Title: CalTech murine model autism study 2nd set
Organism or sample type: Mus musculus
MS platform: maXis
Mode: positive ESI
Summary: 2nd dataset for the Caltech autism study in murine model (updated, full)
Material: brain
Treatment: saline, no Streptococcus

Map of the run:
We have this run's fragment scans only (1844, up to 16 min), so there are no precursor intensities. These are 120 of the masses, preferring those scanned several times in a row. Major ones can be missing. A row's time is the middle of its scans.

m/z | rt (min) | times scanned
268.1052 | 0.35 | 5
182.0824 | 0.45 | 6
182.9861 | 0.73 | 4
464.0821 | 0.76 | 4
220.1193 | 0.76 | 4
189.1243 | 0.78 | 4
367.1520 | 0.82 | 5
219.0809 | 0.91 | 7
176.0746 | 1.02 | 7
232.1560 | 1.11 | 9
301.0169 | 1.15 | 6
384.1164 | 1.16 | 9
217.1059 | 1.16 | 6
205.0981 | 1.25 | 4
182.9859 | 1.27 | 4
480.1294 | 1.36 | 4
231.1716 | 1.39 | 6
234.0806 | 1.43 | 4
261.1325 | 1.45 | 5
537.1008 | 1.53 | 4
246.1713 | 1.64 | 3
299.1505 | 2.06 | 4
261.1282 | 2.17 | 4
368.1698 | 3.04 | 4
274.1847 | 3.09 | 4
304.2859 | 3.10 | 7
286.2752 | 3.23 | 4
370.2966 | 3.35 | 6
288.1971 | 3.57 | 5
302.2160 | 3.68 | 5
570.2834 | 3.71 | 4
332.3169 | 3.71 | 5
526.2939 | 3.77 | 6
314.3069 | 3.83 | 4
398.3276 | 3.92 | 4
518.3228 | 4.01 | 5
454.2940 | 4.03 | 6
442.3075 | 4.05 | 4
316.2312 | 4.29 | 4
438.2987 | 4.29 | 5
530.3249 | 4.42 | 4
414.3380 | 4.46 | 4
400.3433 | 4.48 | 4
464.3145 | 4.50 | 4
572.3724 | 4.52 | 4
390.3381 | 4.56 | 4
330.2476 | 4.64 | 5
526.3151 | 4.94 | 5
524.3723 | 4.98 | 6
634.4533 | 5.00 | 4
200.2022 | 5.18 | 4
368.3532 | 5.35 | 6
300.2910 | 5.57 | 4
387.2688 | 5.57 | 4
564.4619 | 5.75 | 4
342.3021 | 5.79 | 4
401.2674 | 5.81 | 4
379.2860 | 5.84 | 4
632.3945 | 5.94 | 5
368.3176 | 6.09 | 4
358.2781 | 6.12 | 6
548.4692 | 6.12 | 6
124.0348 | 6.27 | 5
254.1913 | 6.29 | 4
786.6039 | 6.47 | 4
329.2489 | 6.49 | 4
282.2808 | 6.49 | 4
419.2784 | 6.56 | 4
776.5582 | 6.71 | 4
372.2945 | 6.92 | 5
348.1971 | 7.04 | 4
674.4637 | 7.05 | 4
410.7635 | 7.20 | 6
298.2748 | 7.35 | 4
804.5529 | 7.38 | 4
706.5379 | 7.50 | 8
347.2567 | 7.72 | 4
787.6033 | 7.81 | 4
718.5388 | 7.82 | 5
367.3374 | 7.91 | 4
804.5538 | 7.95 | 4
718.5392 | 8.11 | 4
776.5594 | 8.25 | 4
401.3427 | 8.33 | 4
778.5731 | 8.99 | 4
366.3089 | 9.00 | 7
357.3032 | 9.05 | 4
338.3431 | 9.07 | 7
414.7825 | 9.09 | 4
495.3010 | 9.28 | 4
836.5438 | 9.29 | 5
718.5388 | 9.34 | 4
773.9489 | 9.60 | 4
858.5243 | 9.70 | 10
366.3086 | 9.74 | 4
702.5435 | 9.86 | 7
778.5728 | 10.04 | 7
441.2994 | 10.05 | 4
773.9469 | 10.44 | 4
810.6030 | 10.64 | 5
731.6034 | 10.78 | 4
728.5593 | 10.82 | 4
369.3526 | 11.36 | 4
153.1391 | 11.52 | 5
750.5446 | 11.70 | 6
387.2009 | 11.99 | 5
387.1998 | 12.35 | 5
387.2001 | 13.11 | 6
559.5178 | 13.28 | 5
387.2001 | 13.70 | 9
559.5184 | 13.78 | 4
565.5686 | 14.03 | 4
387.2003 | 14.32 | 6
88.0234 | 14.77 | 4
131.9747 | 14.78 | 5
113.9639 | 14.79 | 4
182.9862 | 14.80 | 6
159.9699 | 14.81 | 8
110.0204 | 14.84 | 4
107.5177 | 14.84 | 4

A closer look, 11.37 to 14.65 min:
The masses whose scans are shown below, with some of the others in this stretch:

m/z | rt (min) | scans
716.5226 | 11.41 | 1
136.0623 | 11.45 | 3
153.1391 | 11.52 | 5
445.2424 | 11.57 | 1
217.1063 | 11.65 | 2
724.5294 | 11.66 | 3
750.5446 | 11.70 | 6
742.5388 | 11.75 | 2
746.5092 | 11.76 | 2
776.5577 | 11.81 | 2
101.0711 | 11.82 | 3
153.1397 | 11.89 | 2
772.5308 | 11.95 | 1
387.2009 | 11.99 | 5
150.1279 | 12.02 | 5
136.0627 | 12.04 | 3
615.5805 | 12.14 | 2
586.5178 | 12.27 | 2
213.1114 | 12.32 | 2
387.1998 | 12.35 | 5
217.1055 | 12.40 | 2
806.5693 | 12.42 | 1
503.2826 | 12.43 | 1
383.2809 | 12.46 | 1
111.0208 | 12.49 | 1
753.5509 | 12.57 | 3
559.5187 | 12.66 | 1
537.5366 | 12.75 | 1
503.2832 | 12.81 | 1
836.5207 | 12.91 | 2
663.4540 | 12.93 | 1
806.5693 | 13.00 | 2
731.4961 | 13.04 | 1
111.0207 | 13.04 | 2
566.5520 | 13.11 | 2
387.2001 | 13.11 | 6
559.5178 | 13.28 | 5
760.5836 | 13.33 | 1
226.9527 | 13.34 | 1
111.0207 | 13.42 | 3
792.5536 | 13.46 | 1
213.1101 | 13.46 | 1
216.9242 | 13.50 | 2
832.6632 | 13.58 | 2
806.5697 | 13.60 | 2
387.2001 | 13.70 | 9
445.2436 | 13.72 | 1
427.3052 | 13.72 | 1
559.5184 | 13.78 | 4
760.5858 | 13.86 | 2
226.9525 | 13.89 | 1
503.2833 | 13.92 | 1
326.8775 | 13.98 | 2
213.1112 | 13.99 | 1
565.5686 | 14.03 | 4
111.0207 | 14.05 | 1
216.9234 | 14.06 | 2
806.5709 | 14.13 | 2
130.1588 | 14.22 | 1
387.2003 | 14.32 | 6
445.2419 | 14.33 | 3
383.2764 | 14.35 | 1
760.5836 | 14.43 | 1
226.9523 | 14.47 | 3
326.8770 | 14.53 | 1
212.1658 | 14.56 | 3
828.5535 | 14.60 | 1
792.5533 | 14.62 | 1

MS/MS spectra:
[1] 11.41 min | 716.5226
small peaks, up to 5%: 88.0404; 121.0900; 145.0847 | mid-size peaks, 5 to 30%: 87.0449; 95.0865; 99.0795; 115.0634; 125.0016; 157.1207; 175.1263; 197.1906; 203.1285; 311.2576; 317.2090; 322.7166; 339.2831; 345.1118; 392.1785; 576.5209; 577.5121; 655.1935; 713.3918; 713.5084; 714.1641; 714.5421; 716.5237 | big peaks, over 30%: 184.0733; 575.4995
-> The ion is C39H75NO8P+. Estimated probability 1.00. Class: Glycerophospholipids.
Peak assignments:
  m/z 716.5237 precursor
  m/z 311.2576 C19H35O3+
  m/z 203.1285 C10H19O4+
  m/z 197.1906 C13H25O+
  m/z 184.0733 C5H15NO4P+
  m/z 95.0865 C7H11+
  m/z 88.0404 C3H6NO2+
  m/z 87.0449 C4H7O2+

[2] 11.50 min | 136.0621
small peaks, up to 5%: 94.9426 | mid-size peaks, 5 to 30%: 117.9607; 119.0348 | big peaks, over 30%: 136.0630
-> The ion is C5H6N5+. Estimated probability 1.00.
Peak assignments:
  m/z 136.0630 precursor
  m/z 119.0348 C5H3N4+ loss of NH3

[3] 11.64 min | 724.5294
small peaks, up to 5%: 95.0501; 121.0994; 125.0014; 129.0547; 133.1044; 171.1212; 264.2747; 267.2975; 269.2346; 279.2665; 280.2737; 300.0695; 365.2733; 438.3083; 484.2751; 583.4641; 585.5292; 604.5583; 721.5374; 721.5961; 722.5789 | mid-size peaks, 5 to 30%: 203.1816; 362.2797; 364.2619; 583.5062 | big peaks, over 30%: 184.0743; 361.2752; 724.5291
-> The ion is C41H75NO7P+. Estimated probability 0.99. Class: Glycerophospholipids.
Peak assignments:
  m/z 724.5291 precursor
  m/z 583.5062 C39H67O3+
  m/z 364.2619 C18H39NO4P+
  m/z 361.2752 C23H37O3+
  m/z 184.0743 C5H15NO4P+

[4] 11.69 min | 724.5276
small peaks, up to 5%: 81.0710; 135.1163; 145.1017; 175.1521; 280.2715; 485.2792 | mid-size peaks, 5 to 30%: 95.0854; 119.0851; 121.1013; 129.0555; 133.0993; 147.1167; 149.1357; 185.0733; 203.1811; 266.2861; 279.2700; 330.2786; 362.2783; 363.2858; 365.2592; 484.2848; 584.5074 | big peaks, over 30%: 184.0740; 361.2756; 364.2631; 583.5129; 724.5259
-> The ion is C41H75NO7P+. Estimated probability 1.00. Class: Glycerophospholipids.
Peak assignments:
  m/z 724.5259 precursor
  m/z 584.5074 C38H66NO3+
  m/z 583.5129 C39H67O3+
  m/z 484.2848 C25H43NO6P+
  m/z 361.2756 C23H37O3+
  m/z 330.2786 C22H36NO+
  m/z 279.2700 C19H35O+
  m/z 266.2861 C18H36N+
  m/z 184.0740 C5H15NO4P+
  m/z 147.1167 C11H15+
  m/z 135.1163 C10H15+
  m/z 129.0555 C6H9O3+
  m/z 121.1013 C9H13+
  m/z 119.0851 C9H11+
  m/z 95.0854 C7H11+
  m/z 81.0710 C6H9+

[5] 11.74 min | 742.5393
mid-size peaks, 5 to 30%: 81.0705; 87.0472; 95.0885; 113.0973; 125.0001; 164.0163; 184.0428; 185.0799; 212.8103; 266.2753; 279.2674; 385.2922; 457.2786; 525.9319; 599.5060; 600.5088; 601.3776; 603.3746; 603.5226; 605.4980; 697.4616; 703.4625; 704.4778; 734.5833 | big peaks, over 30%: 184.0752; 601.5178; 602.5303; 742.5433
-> The ion is C41H77NO8P+. Estimated probability 0.96. Class: Glycerophospholipids.
Peak assignments:
  m/z 742.5433 precursor
  m/z 602.5303 C35H73NO4P+
  m/z 601.5178 C39H69O4+
  m/z 599.5060 C39H67O4+
  m/z 279.2674 C19H35O+
  m/z 184.0752 C12H10NO+
  m/z 125.0001 C2H6O4P+
  m/z 113.0973 C7H13O+
  m/z 81.0705 C6H9+

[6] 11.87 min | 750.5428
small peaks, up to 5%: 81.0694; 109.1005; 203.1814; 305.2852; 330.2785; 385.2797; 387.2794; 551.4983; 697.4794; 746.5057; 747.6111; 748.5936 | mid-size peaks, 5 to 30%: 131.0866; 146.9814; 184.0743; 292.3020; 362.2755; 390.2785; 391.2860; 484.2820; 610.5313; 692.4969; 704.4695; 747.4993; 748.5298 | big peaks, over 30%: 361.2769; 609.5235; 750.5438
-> The ion is C43H77NO7P+. Estimated probability 1.00. Class: Glycerophospholipids.
Peak assignments:
  m/z 750.5438 precursor
  m/z 610.5313 C37H73NO3P+
  m/z 484.2820 C25H43NO6P+
  m/z 391.2860 C24H39O4+
  m/z 330.2785 C22H36NO+
  m/z 305.2852 C21H37O+
  m/z 292.3020 C20H38N+
  m/z 184.0743 C5H15NO4P+
  m/z 131.0866 C10H11+
  m/z 109.1005 C8H13+
  m/z 81.0694 C6H9+

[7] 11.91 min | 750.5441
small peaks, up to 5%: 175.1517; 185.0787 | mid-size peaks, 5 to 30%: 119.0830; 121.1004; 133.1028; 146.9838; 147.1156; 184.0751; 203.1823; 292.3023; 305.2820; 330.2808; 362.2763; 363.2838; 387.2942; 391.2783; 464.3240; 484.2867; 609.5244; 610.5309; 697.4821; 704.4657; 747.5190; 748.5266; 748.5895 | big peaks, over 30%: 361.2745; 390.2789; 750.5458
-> The ion is C43H77NO7P+. Estimated probability 1.00.
Peak assignments:
  m/z 750.5458 precursor
  m/z 610.5309 C37H73NO3P+
  m/z 609.5244 C41H69O3+
  m/z 387.2942 C28H37N+•
  m/z 361.2745 C23H37O3+
  m/z 330.2808 C22H36NO+
  m/z 184.0751 C12H10NO+
  m/z 146.9838 C4H4O4P+
  m/z 121.1004 C9H13+

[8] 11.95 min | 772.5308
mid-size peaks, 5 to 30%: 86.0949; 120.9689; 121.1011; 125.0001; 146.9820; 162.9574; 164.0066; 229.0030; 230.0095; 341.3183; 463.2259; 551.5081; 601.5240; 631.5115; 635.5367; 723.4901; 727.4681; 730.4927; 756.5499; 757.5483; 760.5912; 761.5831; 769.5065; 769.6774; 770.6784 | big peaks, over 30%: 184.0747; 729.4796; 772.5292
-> Ion formula probably C43H76NNaO7P+. Another ion of the same compound would help confirm this. Estimated probability 0.86.
Peak assignments:
  m/z 772.5292 precursor
  m/z 730.4927 C41H72NaO7P+•
  m/z 727.4681 C41H69NaO7P+ loss of C2H7N
  m/z 635.5367 C41H72NaO3+
  m/z 631.5115 C39H70NO3P+•
  m/z 463.2259 C25H36O6P+
  m/z 229.0030 C10H7NaO3P+
  m/z 146.9820 C2H5NaO4P+
  m/z 121.1011 C9H13+
  m/z 120.9689 C2H2O4P+

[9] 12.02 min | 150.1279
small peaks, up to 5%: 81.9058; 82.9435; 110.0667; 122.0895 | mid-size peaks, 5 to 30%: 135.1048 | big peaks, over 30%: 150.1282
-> The ion is C10H16N+. Estimated probability 0.97.
Peak assignments:
  m/z 150.1282 precursor
  m/z 135.1048 C9H13N+•

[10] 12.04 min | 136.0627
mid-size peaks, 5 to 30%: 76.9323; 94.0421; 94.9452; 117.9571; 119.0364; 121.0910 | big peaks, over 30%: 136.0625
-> Ion formula probably C5H6N5+. A better scan would help confirm this.

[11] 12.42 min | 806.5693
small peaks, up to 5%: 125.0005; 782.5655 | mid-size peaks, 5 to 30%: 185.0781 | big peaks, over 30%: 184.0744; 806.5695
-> Fragments are those of a phosphatidylcholine. Mass fits PC 38:6, C46H80NO8P, as [M+H]+.
Peak assignments:
  m/z 806.5695 precursor
  m/z 184.0744 C5H15NO4P+

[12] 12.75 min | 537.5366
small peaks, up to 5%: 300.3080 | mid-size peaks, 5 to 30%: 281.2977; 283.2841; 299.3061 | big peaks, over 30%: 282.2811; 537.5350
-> Ion C34H69N2O2+, likely [M+H]+ of C34H68N2O2; structure open. Estimated probability 1.00.
Peak assignments:
  m/z 537.5350 precursor
  m/z 299.3061 C18H39N2O+
  m/z 282.2811 C18H36NO+
Ranked candidates for C34H68N2O2 [M+H]+:
  N-[2-(hexadecanoylamino)ethyl]hexadecanamide, CCCCCCCCCCCCCCCC(=O)NCCNC(=O)CCCCCCCCCCCCCCC: 59%
  something else: 41%

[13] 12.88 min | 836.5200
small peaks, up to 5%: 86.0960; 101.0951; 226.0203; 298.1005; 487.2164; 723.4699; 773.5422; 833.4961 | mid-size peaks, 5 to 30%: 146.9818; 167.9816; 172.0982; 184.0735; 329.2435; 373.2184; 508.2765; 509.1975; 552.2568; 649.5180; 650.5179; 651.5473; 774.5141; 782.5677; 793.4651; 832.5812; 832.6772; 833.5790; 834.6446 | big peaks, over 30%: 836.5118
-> Fragments with one fitting formula: 172.0982 C8H14NO3+, 86.0960 C5H12N+. Formula: undetermined. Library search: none.

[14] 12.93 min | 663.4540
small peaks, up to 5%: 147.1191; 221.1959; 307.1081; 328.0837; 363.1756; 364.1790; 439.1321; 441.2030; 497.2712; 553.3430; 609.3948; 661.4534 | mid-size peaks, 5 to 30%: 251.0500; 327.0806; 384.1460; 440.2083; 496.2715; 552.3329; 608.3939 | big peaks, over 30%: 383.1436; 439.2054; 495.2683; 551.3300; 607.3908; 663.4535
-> [M+H]+, C42H63O4P, CC(C)(C)c1ccc(OP(=O)(Oc2ccc(C(C)(C)C)cc2C(C)(C)C)Oc2ccc(C(C)(C)C)cc2C(C)(C)C)c(C(C)(C)C)c1, Tris(2,4-di-tert-butylphenyl)phosphate [level 2]. Compound class: Organic phosphoric acids and derivatives.
Peak assignments:
  m/z 663.4535 precursor
  m/z 607.3908 C38H56O4P+ loss of C4H8
  m/z 551.3300 C34H48O4P+
  m/z 495.2683 C30H40O4P+
  m/z 439.2054 C26H32O4P+
  m/z 383.1436 C22H24O4P+

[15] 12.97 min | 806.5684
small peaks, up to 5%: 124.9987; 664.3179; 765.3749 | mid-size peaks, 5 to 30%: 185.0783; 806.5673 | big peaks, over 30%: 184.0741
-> Lipid: PC 38:6 (C46H80NO8P, [M+H]+).
Peak assignments:
  m/z 806.5673 precursor
  m/z 184.0741 C5H15NO4P+

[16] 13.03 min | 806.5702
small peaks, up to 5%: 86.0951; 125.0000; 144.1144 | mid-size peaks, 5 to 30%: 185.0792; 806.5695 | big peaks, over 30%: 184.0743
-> Lipid: PC 38:6 (C46H80NO8P, [M+H]+).
Peak assignments:
  m/z 806.5695 precursor
  m/z 184.0743 C5H15NO4P+

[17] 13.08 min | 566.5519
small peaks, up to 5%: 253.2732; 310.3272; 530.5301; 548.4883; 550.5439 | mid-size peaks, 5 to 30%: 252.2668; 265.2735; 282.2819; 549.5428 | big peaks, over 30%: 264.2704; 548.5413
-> Cer 18:1;O2/18:0, C36H71NO3, [M+H]+; ceramide by its class-specific fragments. Double-bond positions are not determined.
Peak assignments:
  m/z 548.5413 C36H70NO2+ loss of H2O
  m/z 264.2704 C18H34N+

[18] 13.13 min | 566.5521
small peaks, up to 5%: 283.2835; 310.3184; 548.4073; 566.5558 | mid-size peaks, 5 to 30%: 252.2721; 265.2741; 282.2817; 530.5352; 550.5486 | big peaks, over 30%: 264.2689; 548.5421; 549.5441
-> Lipid: Cer 18:1;O2/18:0 (C36H71NO3, [M+H]+).
Peak assignments:
  m/z 566.5558 precursor
  m/z 548.5421 C36H70NO2+ loss of H2O
  m/z 264.2689 C18H34N+

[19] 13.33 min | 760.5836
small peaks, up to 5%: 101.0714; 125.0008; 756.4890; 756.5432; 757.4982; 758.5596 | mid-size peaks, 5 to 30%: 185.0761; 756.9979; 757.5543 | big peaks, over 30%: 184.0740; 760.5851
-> Level 3: PC 34:1 | C42H82NO8P | [M+H]+.
Peak assignments:
  m/z 760.5851 precursor
  m/z 184.0740 C5H15NO4P+

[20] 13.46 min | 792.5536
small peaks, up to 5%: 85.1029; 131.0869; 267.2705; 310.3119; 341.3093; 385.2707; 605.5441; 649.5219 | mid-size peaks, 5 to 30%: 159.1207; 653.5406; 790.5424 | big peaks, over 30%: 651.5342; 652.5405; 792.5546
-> phosphatidylethanolamine; PE 40:6; C45H78NO8P; [M+H]+.

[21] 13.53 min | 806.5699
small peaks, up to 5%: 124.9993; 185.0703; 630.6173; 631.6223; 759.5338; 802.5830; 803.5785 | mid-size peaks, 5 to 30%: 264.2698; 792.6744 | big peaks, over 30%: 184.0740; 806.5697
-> phosphatidylcholine; PC 38:6; C46H80NO8P; [M+H]+.
Peak assignments:
  m/z 806.5697 precursor
  m/z 264.2698 C18H34N+
  m/z 184.0740 C5H15NO4P+

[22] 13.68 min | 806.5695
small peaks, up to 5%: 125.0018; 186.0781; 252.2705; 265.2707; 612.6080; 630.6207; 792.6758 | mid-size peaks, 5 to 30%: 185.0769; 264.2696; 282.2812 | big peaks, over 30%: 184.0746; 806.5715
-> PC 38:6, C46H80NO8P, [M+H]+; phosphatidylcholine by its class-specific fragments.
Peak assignments:
  m/z 806.5715 precursor
  m/z 282.2812 C18H36NO+
  m/z 264.2696 C18H34N+
  m/z 184.0746 C5H15NO4P+

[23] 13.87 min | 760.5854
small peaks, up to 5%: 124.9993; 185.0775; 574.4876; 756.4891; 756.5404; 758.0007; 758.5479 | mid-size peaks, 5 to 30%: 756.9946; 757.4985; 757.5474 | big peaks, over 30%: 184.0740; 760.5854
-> [M+H]+ of PC 34:1, C42H82NO8P (rule-based lipid annotation). Sum composition; the individual chains are not resolved.
Peak assignments:
  m/z 760.5854 precursor
  m/z 184.0740 C5H15NO4P+

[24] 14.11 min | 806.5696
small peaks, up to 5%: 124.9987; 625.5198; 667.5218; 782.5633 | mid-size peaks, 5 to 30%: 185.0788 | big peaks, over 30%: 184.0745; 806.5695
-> [M+H]+ of PC 38:6, C46H80NO8P (rule-based lipid annotation).
Peak assignments:
  m/z 806.5695 precursor
  m/z 184.0745 C5H15NO4P+

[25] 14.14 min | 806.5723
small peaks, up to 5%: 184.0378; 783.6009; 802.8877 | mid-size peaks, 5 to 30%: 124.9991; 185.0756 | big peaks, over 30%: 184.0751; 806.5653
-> phosphatidylcholine; PC 38:6; C46H80NO8P; [M+H]+. Sum composition; the individual chains are not resolved.
Peak assignments:
  m/z 806.5653 precursor
  m/z 184.0751 C12H10NO+
  m/z 124.9991 C2H6O4P+

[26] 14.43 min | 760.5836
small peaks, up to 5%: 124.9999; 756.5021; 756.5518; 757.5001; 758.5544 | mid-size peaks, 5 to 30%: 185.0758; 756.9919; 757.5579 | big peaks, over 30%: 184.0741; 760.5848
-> phosphatidylcholine; PC 34:1; C42H82NO8P; [M+H]+.
Peak assignments:
  m/z 760.5848 precursor
  m/z 184.0741 C5H15NO4P+

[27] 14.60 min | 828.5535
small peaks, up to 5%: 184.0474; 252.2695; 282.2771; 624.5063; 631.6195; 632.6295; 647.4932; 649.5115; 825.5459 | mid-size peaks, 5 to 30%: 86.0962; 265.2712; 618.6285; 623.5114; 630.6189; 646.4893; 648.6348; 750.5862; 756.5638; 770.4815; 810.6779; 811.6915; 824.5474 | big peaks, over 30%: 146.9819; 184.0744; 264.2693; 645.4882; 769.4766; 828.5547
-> The ion is C46H80NNaO8P+. Estimated probability 0.95. Class: Glycerophospholipids.
Peak assignments:
  m/z 769.4766 C43H71NaO8P+ loss of C3H9N
  m/z 756.5638 C44H80NNaO5P+ loss of C2O3
  m/z 264.2693 C18H34N+
  m/z 252.2695 C17H34N+
  m/z 146.9819 C2H5NaO4P+
  m/z 86.0962 C5H12N+

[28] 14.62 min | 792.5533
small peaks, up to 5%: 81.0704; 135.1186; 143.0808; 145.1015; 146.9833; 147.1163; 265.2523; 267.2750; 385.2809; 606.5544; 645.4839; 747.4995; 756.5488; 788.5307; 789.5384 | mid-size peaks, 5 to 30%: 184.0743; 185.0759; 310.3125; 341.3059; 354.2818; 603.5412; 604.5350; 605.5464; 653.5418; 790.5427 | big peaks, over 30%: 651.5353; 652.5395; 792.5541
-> The ion is C45H79NO8P+. Estimated probability 1.00. Class: Glycerophospholipids.
Peak assignments:
  m/z 792.5541 precursor
  m/z 651.5353 C43H71O4+
  m/z 354.2818 C24H36NO+
  m/z 341.3059 C21H41O3+
  m/z 310.3125 C20H40NO+
  m/z 184.0743 C5H15NO4P+

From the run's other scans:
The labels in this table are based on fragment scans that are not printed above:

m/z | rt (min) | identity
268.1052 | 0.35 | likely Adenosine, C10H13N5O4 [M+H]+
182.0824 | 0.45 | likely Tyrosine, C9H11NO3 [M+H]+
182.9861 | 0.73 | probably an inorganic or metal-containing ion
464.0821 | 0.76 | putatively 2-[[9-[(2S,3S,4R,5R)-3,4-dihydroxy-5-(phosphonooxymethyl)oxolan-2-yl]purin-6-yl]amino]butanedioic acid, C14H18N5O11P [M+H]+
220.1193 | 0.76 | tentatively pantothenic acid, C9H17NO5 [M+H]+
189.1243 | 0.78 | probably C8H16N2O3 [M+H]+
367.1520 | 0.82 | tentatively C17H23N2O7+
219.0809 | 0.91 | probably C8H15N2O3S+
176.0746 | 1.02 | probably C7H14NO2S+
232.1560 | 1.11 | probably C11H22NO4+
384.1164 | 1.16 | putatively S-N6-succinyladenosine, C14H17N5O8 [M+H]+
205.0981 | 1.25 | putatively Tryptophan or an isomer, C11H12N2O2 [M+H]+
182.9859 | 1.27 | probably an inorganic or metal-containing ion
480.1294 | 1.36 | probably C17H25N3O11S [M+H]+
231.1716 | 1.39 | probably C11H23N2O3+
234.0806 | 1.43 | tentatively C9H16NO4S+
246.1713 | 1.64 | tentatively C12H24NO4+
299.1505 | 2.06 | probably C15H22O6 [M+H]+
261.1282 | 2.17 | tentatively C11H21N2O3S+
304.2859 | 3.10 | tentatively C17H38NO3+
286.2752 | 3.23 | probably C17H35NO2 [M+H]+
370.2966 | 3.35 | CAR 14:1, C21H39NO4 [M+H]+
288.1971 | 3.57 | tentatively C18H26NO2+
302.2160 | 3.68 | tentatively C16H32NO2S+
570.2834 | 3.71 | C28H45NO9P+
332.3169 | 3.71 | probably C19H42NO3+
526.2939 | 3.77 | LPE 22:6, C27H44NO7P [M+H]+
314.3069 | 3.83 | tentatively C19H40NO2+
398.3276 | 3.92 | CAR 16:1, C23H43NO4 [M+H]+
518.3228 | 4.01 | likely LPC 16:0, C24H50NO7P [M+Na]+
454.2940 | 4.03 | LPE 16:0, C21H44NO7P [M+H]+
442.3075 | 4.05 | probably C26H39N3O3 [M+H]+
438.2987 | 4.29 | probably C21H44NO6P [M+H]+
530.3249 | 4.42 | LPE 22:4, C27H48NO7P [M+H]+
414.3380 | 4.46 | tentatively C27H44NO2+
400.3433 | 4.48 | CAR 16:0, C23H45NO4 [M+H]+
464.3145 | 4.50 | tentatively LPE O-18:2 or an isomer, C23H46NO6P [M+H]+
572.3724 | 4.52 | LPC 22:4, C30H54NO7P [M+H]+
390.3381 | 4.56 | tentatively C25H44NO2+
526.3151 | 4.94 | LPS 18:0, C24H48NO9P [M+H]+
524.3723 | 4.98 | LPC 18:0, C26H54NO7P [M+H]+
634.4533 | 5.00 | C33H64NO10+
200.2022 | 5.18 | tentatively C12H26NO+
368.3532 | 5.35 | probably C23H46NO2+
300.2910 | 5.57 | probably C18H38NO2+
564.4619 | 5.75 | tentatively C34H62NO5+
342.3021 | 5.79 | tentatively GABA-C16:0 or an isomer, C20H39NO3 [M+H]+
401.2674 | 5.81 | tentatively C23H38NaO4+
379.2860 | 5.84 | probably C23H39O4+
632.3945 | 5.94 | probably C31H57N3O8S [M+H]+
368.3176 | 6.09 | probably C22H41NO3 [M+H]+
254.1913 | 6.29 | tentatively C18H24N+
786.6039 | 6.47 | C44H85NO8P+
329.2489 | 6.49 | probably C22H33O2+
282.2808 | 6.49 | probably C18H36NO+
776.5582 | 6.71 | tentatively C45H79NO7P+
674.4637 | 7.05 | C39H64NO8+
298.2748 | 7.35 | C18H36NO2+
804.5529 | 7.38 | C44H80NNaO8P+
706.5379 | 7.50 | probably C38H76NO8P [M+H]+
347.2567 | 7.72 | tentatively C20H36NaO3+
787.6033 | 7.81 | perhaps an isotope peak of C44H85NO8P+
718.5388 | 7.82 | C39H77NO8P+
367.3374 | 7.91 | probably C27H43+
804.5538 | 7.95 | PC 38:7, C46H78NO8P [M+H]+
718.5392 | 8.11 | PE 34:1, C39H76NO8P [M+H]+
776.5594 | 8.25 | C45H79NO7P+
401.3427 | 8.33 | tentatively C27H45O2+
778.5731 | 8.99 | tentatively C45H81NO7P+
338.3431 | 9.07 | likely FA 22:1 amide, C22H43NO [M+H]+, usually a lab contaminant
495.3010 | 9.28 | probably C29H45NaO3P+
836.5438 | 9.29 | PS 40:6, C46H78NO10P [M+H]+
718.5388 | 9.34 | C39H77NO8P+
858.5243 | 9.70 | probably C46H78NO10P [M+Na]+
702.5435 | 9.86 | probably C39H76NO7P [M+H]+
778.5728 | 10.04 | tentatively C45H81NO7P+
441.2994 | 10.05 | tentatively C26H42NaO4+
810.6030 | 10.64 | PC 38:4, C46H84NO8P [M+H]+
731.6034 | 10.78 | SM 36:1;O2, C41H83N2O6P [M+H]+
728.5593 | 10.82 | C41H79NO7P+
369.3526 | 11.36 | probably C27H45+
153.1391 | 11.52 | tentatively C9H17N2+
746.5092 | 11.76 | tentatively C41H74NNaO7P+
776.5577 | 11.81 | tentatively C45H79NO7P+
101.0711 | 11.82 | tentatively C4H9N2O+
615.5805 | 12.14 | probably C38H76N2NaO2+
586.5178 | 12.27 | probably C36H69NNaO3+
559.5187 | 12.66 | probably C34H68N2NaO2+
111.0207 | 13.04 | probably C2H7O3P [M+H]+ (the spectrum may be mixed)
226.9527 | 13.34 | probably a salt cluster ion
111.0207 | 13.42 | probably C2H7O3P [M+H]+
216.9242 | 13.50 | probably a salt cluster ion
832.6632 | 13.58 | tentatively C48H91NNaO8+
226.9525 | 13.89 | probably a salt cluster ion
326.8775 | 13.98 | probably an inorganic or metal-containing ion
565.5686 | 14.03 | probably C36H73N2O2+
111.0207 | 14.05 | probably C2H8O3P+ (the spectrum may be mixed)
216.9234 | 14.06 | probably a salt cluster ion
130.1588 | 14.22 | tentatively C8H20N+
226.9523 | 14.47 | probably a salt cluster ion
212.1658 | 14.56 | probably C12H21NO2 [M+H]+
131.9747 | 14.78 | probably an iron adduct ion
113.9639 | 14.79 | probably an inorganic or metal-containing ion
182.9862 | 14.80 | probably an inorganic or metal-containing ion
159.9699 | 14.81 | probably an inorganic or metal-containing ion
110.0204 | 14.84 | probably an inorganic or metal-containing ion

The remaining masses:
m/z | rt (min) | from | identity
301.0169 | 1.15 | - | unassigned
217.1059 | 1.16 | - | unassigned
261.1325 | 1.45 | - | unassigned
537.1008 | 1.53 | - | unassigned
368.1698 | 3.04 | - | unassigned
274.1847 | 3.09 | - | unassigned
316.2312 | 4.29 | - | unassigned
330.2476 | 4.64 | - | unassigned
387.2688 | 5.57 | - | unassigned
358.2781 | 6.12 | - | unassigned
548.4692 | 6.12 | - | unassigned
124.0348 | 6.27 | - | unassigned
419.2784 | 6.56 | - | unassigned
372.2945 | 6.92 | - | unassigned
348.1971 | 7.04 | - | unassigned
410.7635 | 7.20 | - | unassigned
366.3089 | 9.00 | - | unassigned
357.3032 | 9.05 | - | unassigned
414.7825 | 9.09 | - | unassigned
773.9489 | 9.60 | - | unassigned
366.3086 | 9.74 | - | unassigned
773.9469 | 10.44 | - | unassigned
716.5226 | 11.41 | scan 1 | C39H75NO8P+
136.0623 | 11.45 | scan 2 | C5H6N5+
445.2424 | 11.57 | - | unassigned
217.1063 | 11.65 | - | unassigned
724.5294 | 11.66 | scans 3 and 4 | C41H75NO7P+
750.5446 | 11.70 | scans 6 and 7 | C43H77NO7P+
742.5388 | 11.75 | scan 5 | C41H77NO8P+
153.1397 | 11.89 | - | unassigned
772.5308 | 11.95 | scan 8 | tentatively C43H76NNaO7P+
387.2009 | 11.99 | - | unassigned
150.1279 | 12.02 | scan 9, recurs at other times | C10H16N+ (perhaps background, or a peak's tail)
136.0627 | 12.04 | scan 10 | tentatively C5H6N5+
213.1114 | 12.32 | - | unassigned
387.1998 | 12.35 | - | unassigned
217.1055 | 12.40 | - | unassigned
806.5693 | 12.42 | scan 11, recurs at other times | PC 38:6, C46H80NO8P [M+H]+ (perhaps background, or a peak's tail)
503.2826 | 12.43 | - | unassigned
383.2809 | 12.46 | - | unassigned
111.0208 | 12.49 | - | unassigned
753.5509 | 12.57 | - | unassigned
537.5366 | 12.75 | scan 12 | probably C34H68N2O2 [M+H]+
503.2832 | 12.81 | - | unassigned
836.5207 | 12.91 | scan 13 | unassigned
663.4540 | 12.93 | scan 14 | putatively Tris(2,4-di-tert-butylphenyl)phosphate, C42H63O4P [M+H]+, usually a lab contaminant
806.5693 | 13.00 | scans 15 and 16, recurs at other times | PC 38:6, C46H80NO8P [M+H]+ (perhaps background, or a peak's tail)
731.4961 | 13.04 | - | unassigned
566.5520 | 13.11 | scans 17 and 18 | Cer 18:1;O2/18:0, C36H71NO3 [M+H]+
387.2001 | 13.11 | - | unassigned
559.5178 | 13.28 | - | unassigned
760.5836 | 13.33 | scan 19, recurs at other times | PC 34:1, C42H82NO8P [M+H]+ (perhaps background, or a peak's tail)
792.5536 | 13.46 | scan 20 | PE 40:6, C45H78NO8P [M+H]+
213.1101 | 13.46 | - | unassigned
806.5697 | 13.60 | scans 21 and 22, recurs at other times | PC 38:6, C46H80NO8P [M+H]+ (perhaps background, or a peak's tail)
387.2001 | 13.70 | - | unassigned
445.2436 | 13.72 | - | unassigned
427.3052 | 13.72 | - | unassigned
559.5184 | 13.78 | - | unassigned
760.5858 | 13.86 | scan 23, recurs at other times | PC 34:1, C42H82NO8P [M+H]+ (perhaps background, or a peak's tail)
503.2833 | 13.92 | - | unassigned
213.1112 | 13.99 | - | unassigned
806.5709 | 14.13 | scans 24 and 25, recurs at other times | PC 38:6, C46H80NO8P [M+H]+ (perhaps background, or a peak's tail)
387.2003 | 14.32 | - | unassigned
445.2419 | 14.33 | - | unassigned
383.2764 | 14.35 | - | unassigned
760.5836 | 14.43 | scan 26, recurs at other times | PC 34:1, C42H82NO8P [M+H]+ (perhaps background, or a peak's tail)
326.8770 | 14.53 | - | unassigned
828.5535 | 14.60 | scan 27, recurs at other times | C46H80NNaO8P+ (perhaps background, or a peak's tail)
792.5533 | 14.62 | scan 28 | C45H79NO8P+
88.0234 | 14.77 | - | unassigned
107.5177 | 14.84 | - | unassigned